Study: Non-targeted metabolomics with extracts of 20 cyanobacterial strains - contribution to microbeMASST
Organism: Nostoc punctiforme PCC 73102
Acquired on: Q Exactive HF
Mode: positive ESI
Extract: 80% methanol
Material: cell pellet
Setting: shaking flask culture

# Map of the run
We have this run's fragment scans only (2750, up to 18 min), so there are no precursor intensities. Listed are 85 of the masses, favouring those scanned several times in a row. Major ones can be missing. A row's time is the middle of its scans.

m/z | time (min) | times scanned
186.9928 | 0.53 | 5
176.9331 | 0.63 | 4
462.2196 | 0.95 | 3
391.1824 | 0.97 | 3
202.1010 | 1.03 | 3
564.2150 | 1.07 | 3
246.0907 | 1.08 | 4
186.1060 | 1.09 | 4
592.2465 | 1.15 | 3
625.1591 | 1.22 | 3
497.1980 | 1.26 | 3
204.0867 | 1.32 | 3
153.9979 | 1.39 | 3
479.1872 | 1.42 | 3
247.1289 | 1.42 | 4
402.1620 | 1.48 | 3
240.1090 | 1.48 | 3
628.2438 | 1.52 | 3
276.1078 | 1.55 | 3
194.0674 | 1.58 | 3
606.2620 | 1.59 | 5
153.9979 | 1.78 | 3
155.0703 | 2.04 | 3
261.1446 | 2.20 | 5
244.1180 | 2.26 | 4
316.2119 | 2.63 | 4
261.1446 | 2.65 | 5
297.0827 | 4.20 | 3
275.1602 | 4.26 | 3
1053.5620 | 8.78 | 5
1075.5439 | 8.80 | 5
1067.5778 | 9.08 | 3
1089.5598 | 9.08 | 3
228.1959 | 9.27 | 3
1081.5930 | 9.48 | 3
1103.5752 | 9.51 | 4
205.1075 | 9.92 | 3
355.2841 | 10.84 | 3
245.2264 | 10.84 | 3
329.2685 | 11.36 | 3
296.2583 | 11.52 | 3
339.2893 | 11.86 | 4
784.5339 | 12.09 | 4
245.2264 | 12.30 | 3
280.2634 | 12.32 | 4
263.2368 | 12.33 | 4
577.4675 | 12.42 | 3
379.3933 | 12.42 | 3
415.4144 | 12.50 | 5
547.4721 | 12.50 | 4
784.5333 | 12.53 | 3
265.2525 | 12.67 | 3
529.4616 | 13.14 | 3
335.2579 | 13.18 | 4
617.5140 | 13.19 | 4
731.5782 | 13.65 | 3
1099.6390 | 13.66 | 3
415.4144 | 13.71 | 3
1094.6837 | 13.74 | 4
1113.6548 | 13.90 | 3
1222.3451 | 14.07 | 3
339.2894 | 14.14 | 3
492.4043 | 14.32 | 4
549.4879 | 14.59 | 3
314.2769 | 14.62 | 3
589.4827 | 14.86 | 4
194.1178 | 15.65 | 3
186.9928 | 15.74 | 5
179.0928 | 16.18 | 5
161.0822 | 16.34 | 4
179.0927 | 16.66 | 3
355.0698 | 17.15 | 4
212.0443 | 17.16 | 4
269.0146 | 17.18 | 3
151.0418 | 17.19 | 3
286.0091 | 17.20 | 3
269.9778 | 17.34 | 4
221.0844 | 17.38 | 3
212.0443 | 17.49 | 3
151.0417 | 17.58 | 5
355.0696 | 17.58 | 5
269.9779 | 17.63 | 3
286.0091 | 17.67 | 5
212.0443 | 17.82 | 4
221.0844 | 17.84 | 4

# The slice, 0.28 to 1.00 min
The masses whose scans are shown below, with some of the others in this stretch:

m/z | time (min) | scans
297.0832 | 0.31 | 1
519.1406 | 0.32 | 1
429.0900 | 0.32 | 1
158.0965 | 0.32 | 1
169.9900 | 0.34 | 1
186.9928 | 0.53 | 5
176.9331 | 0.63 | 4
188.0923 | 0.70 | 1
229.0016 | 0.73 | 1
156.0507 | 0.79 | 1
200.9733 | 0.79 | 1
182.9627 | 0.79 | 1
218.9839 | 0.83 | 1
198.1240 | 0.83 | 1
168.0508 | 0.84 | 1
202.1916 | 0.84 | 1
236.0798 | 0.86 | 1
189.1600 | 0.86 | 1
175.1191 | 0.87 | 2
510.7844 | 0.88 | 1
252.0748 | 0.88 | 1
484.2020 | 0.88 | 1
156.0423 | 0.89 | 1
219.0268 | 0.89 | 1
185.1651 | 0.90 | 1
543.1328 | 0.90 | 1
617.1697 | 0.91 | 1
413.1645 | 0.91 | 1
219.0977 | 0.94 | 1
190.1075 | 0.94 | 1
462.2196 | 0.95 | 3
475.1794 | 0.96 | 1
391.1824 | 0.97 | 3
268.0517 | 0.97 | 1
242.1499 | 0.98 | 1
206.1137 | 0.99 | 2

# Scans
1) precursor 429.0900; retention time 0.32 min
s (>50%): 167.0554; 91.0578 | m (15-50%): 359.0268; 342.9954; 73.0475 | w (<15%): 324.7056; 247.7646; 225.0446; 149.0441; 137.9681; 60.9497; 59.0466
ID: Likely siloxane background ion. Estimated probability 0.95.

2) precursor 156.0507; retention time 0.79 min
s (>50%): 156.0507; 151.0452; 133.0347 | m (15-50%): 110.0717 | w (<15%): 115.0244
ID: Reads as magnesium adduct ion (MgC5H10NO3+). Estimated probability 0.52.

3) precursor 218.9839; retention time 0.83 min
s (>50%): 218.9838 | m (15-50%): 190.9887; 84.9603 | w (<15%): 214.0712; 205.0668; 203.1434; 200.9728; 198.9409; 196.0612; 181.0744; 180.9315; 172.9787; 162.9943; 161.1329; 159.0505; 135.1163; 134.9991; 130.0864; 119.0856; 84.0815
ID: Tentative composition C7H4N2NaO3S+. This spectrum alone may not be enough to confirm it. Estimated probability 0.69.
Fragment ions:
218.9838: C7H4N2NaO3S+ precursor
190.9887: C6H4N2NaO2S+ (CO lost)
162.9943: C5H4N2NaOS+ (C2O2 lost)
134.9991: C4H4N2NaS+ (C3O3 lost)

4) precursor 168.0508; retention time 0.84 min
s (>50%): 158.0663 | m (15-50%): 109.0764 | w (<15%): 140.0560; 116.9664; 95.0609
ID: Unknown.

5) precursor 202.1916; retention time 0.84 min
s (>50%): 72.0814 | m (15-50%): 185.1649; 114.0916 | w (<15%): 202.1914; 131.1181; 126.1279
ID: [M+H]+ of C10H23N3O; best candidate, uncertain: N-[4-(4-aminobutylamino)butyl]acetamide, CC(=O)NCCCCNCCCCN. Estimated probability 0.60. Class: Carboximidic acids and derivatives.
Fragment ions:
202.1914: C10H24N3O+ precursor
185.1649: C10H21N2O+ (NH3 lost)
131.1181: C6H15N2O+ (C4H9N lost)
126.1279: C8H16N+ (C2H8N2O lost)
114.0916: C6H12NO+ (C4H12N2 lost)
72.0814: C4H10N+
Chance of each structure for C10H23N3O [M+H]+:
N-[4-(4-aminobutylamino)butyl]acetamide, CC(=O)NCCCCNCCCCN (0.60)
other (0.40)

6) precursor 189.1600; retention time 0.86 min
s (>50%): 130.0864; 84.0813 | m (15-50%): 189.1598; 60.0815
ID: Composition C9H21N2O2+; not identified further. Estimated probability 1.00. Class: Carboxylic acids and derivatives.
Fragment ions:
189.1598: C9H21N2O2+ precursor
130.0864: C6H12NO2+ (C3H9N lost)
84.0813: C5H10N+
60.0815: C3H10N+

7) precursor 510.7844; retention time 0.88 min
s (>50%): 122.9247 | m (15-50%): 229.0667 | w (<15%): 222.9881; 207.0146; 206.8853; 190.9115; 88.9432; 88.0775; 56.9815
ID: Likely inorganic or metal-containing ion. Estimated probability 0.80.

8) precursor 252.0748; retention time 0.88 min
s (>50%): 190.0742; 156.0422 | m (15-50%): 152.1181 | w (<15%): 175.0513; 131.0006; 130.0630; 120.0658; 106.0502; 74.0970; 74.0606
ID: Low-mass fragments fit 120.0658 C4H10NO3+, 106.0502 C3H8NO3+, 74.0970 C4H12N+, 74.0606 C3H8NO+.

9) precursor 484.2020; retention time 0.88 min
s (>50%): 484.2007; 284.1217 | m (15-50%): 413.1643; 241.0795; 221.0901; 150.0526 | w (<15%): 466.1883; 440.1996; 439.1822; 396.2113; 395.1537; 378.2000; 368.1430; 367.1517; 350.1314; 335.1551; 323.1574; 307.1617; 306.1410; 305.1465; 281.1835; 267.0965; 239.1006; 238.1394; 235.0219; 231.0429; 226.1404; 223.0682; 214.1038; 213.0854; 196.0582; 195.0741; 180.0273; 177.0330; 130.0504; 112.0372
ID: Tentatively Ala-gamma-Glu-meso-Dap-Ala, CC(N)C(=O)NC(CCC(=O)NC(CCCC(N)C(=O)O)C(=O)NC(C)C(=O)O)C(=O)O or a related isomer (C18H31N5O9, [M+Na]+). This ion alone may not settle the call. Estimated probability 0.59.
Fragment ions:
484.2007: C18H31N5NaO9+ precursor
439.1822: C17H28N4NaO8+ (CH3NO lost)
396.2113: C17H31N3NaO6+ (CN2O3 lost)
395.1537: C15H24N4NaO7+ (C3H7NO2 lost)
367.1517: C17H23N2O7+
350.1314: C11H20N5O8+
335.1551: C10H24N4NaO7+
323.1574: C11H23N4O7+
307.1617: C11H23N4O6+
306.1410: C10H20N5O6+
305.1465: C11H21N4O6+
267.0965: C10H16N2NaO5+
239.1006: C9H16N2NaO4+
235.0219: C9H8NaO6+
226.1404: C7H20N3O5+
223.0682: C5H11N4O6+
221.0901: C9H14N2NaO3+
214.1038: C5H16N3O6+
213.0854: C7H14N2NaO4+
196.0582: C7H11NNaO4+
195.0741: C7H12N2NaO3+
180.0273: C6H7NNaO4+
150.0526: C6H9NNaO2+
130.0504: C5H8NO3+
112.0372: C3H7NNaO2+

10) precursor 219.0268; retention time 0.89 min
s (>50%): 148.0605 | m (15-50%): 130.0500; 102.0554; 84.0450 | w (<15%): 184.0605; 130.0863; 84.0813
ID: Low-mass fragments fit 130.0500 C5H8NO3+, 102.0554 C4H8NO2+, 84.0450 C4H6NO+. Commonly read as 84.0450 (glutamate or glutamine fragment), though other structures fit.

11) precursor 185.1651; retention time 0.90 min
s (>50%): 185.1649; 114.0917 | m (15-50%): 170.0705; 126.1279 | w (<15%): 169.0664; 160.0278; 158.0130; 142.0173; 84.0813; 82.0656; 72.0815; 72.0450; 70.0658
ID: Appears at about the same time as scan 5, and together they fit one molecule, C10H23N3O, as [M+H]+ there and [M+H-NH3]+ here. The ion is then C10H21N2O+.
Fragment ions:
185.1649: C10H21N2O+ precursor
126.1279: C8H16N+ (C2H5NO lost)
114.0917: C6H12NO+ (C4H9N lost)
84.0813: C5H10N+
82.0656: C5H8N+
72.0815: C4H10N+
72.0450: C3H6NO+
70.0658: C4H8N+

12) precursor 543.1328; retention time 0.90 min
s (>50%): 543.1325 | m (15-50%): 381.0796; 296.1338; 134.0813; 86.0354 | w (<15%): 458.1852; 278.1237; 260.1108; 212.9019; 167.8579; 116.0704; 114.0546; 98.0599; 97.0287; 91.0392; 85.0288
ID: Low-mass fragments fit 134.0813 C5H12NO3+, 98.0599 C5H8NO+, 97.0287 C5H5O2+, 91.0392 C3H7O3+, 85.0288 C4H5O2+.

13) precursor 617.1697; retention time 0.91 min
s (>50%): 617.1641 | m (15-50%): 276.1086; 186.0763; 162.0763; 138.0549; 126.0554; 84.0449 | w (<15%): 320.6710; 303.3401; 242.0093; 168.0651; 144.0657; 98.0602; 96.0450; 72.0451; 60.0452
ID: Low-mass fragments fit 162.0763 C6H12NO4+, 144.0657 C6H10NO3+, 126.0554 C6H8NO2+, 98.0602 C5H8NO+, 96.0450 C5H6NO+, 84.0449 C4H6NO+. Commonly read as 84.0449 (glutamate or glutamine fragment), though other structures fit.

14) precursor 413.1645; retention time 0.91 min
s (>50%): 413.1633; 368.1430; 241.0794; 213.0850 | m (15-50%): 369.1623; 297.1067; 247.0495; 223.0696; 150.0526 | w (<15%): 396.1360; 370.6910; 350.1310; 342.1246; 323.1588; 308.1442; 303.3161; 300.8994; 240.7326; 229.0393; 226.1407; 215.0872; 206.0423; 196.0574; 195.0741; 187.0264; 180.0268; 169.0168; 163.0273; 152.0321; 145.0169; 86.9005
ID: Tentatively alanyl-gamma-glutamyl-meso-diaminopimelic acid, CC(N)C(=O)NC(CCC(=O)NC(CCCC(N)C(=O)O)C(=O)O)C(=O)O or a related isomer (C15H26N4O8, [M+Na]+). Estimated probability 0.51.
Fragment ions:
413.1633: C15H26N4NaO8+ precursor
368.1430: C14H23N3NaO7+ (CH3NO lost)
323.1588: C14H24N2NaO5+ (CH2N2O3 lost)
308.1442: C9H23N3NaO7+
297.1067: C11H18N2NaO6+
226.1407: C7H20N3O5+
223.0696: C8H12N2NaO4+
213.0850: C7H14N2NaO4+
196.0574: C4H10N3O6+
195.0741: C7H12N2NaO3+
180.0268: C6H7NNaO4+
152.0321: C5H7NNaO3+
150.0526: C6H9NNaO2+

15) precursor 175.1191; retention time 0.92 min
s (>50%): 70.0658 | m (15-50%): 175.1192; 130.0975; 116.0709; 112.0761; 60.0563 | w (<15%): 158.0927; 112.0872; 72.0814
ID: Putatively Arginine (C6H14N4O2, [M+H]+): N=C(N)NCCCC(N)C(=O)O. Belongs to Carboxylic acids and derivatives.
Fragment ions:
175.1192: C6H15N4O2+ precursor
158.0927: C6H12N3O2+ (NH3 lost)
130.0975: C5H12N3O+ (CH3NO lost)
116.0709: C5H10NO2+ (piece *CCCC(N)C(=O)O)
112.0872: C5H10N3+ (CH5NO2 lost)
72.0814: C4H10N+
70.0658: C4H8N+

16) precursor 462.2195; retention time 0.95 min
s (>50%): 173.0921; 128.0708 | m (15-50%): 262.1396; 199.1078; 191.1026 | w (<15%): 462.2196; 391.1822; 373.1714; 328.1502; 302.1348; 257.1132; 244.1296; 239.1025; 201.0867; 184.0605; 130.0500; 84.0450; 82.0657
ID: Appears at about the same time as scan 9, and the two masses fit one molecule, C18H31N5O9, as [M+Na]+ there and [M+H]+ here. Tentatively Ala-gamma-Glu-meso-Dap-Ala, CC(N)C(=O)NC(CCC(=O)NC(CCCC(N)C(=O)O)C(=O)NC(C)C(=O)O)C(=O)O or a related isomer (C18H31N5O9, [M+H]+). Estimated probability 0.63. Class: Carboxylic acids and derivatives.
Fragment ions:
462.2196: C18H32N5O9+ precursor
302.1348: C12H20N3O6+
262.1396: C10H20N3O5+
257.1132: C11H17N2O5+
244.1296: C10H18N3O4+
239.1025: C11H15N2O4+
201.0867: C8H13N2O4+
199.1078: C9H15N2O3+
191.1026: C7H15N2O4+
184.0605: C8H10NO4+
173.0921: C7H13N2O3+
130.0500: C5H8NO3+
128.0708: C6H10NO2+
84.0450: C4H6NO+
82.0657: C5H8N+

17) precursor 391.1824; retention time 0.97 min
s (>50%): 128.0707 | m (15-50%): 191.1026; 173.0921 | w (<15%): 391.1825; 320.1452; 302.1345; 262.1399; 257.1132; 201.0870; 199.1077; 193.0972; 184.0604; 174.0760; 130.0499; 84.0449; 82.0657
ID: Elutes with scan 14, and together they fit one molecule, C15H26N4O8, as [M+Na]+ there and [M+H]+ here. Tentatively alanyl-gamma-glutamyl-meso-diaminopimelic acid, CC(N)C(=O)NC(CCC(=O)NC(CCCC(N)C(=O)O)C(=O)O)C(=O)O or a related isomer (C15H26N4O8, [M+H]+). Estimated probability 0.63.
Fragment ions:
391.1825: C15H27N4O8+ precursor
320.1452: C12H22N3O7+ (C3H5NO lost)
262.1399: C10H20N3O5+
257.1132: C11H17N2O5+
201.0870: C8H13N2O4+
199.1077: C9H15N2O3+
193.0972: C10H13N2O2+
191.1026: C7H15N2O4+
184.0604: C8H10NO4+
174.0760: C7H12NO4+
173.0921: C7H13N2O3+
130.0499: C5H8NO3+
128.0707: C6H10NO2+
84.0449: C4H6NO+
82.0657: C5H8N+

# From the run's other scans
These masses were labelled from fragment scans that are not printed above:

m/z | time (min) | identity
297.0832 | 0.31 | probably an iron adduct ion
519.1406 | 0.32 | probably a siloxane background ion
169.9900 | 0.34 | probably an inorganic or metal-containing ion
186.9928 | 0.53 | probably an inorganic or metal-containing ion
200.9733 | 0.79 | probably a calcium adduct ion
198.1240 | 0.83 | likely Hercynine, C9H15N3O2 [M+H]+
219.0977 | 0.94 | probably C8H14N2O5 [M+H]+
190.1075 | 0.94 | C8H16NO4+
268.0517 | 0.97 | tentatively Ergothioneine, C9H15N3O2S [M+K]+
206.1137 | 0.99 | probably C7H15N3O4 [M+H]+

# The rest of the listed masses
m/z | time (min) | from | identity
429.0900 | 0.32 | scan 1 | probably a siloxane background ion
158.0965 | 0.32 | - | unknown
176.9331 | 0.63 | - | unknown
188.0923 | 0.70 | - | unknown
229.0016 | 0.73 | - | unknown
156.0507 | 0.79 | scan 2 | probably a magnesium adduct ion
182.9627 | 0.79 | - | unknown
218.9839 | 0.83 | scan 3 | tentatively C7H4N2NaO3S+
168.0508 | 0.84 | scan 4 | unknown
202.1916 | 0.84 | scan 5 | tentatively N-[4-(4-aminobutylamino)butyl]acetamide, C10H23N3O [M+H]+
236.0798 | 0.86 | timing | probably [M+K]+ of the molecule that gives 198.1240 (likely Hercynine)
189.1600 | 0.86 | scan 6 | C9H21N2O2+
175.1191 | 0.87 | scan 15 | putatively Arginine, C6H14N4O2 [M+H]+
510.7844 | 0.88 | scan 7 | probably an inorganic or metal-containing ion
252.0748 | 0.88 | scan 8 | unknown
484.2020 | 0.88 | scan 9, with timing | probably [M+Na]+ of the molecule that gives 462.2196 (tentatively Ala-gamma-Glu-meso-Dap-Ala or an isomer)
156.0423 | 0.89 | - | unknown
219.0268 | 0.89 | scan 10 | unknown
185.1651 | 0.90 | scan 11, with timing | probably [M+H-NH3]+ of the molecule that gives 202.1916 (tentatively N-[4-(4-aminobutylamino)butyl]acetamide)
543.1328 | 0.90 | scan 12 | unknown
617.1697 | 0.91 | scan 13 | unknown
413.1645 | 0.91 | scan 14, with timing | probably [M+Na]+ of the molecule that gives 391.1824 (C15H26N4O8)
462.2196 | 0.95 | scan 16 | tentatively Ala-gamma-Glu-meso-Dap-Ala or an isomer, C18H31N5O9 [M+H]+
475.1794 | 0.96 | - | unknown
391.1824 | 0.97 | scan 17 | tentatively alanyl-gamma-glutamyl-meso-diaminopimelic acid or an isomer, C15H26N4O8 [M+H]+
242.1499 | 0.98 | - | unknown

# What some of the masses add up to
- At 0.83 min, 2 masses probably come from one molecule, likely Hercynine (C9H15N3O2): 198.1240 [M+H]+ and 236.0798 [M+K]+.
- At 0.84 min, 2 masses probably come from one molecule, tentatively N-[4-(4-aminobutylamino)butyl]acetamide (C10H23N3O): 202.1916 [M+H]+ and 185.1651 [M+H-NH3]+.
- At 0.95 min, 2 masses probably come from one molecule, tentatively Ala-gamma-Glu-meso-Dap-Ala or an isomer (C18H31N5O9): 462.2196 [M+H]+ and 484.2020 [M+Na]+.
- At 0.97 min, 2 masses probably come from one molecule, tentatively alanyl-gamma-glutamyl-meso-diaminopimelic acid or an isomer (C15H26N4O8): 391.1824 [M+H]+ and 413.1645 [M+Na]+.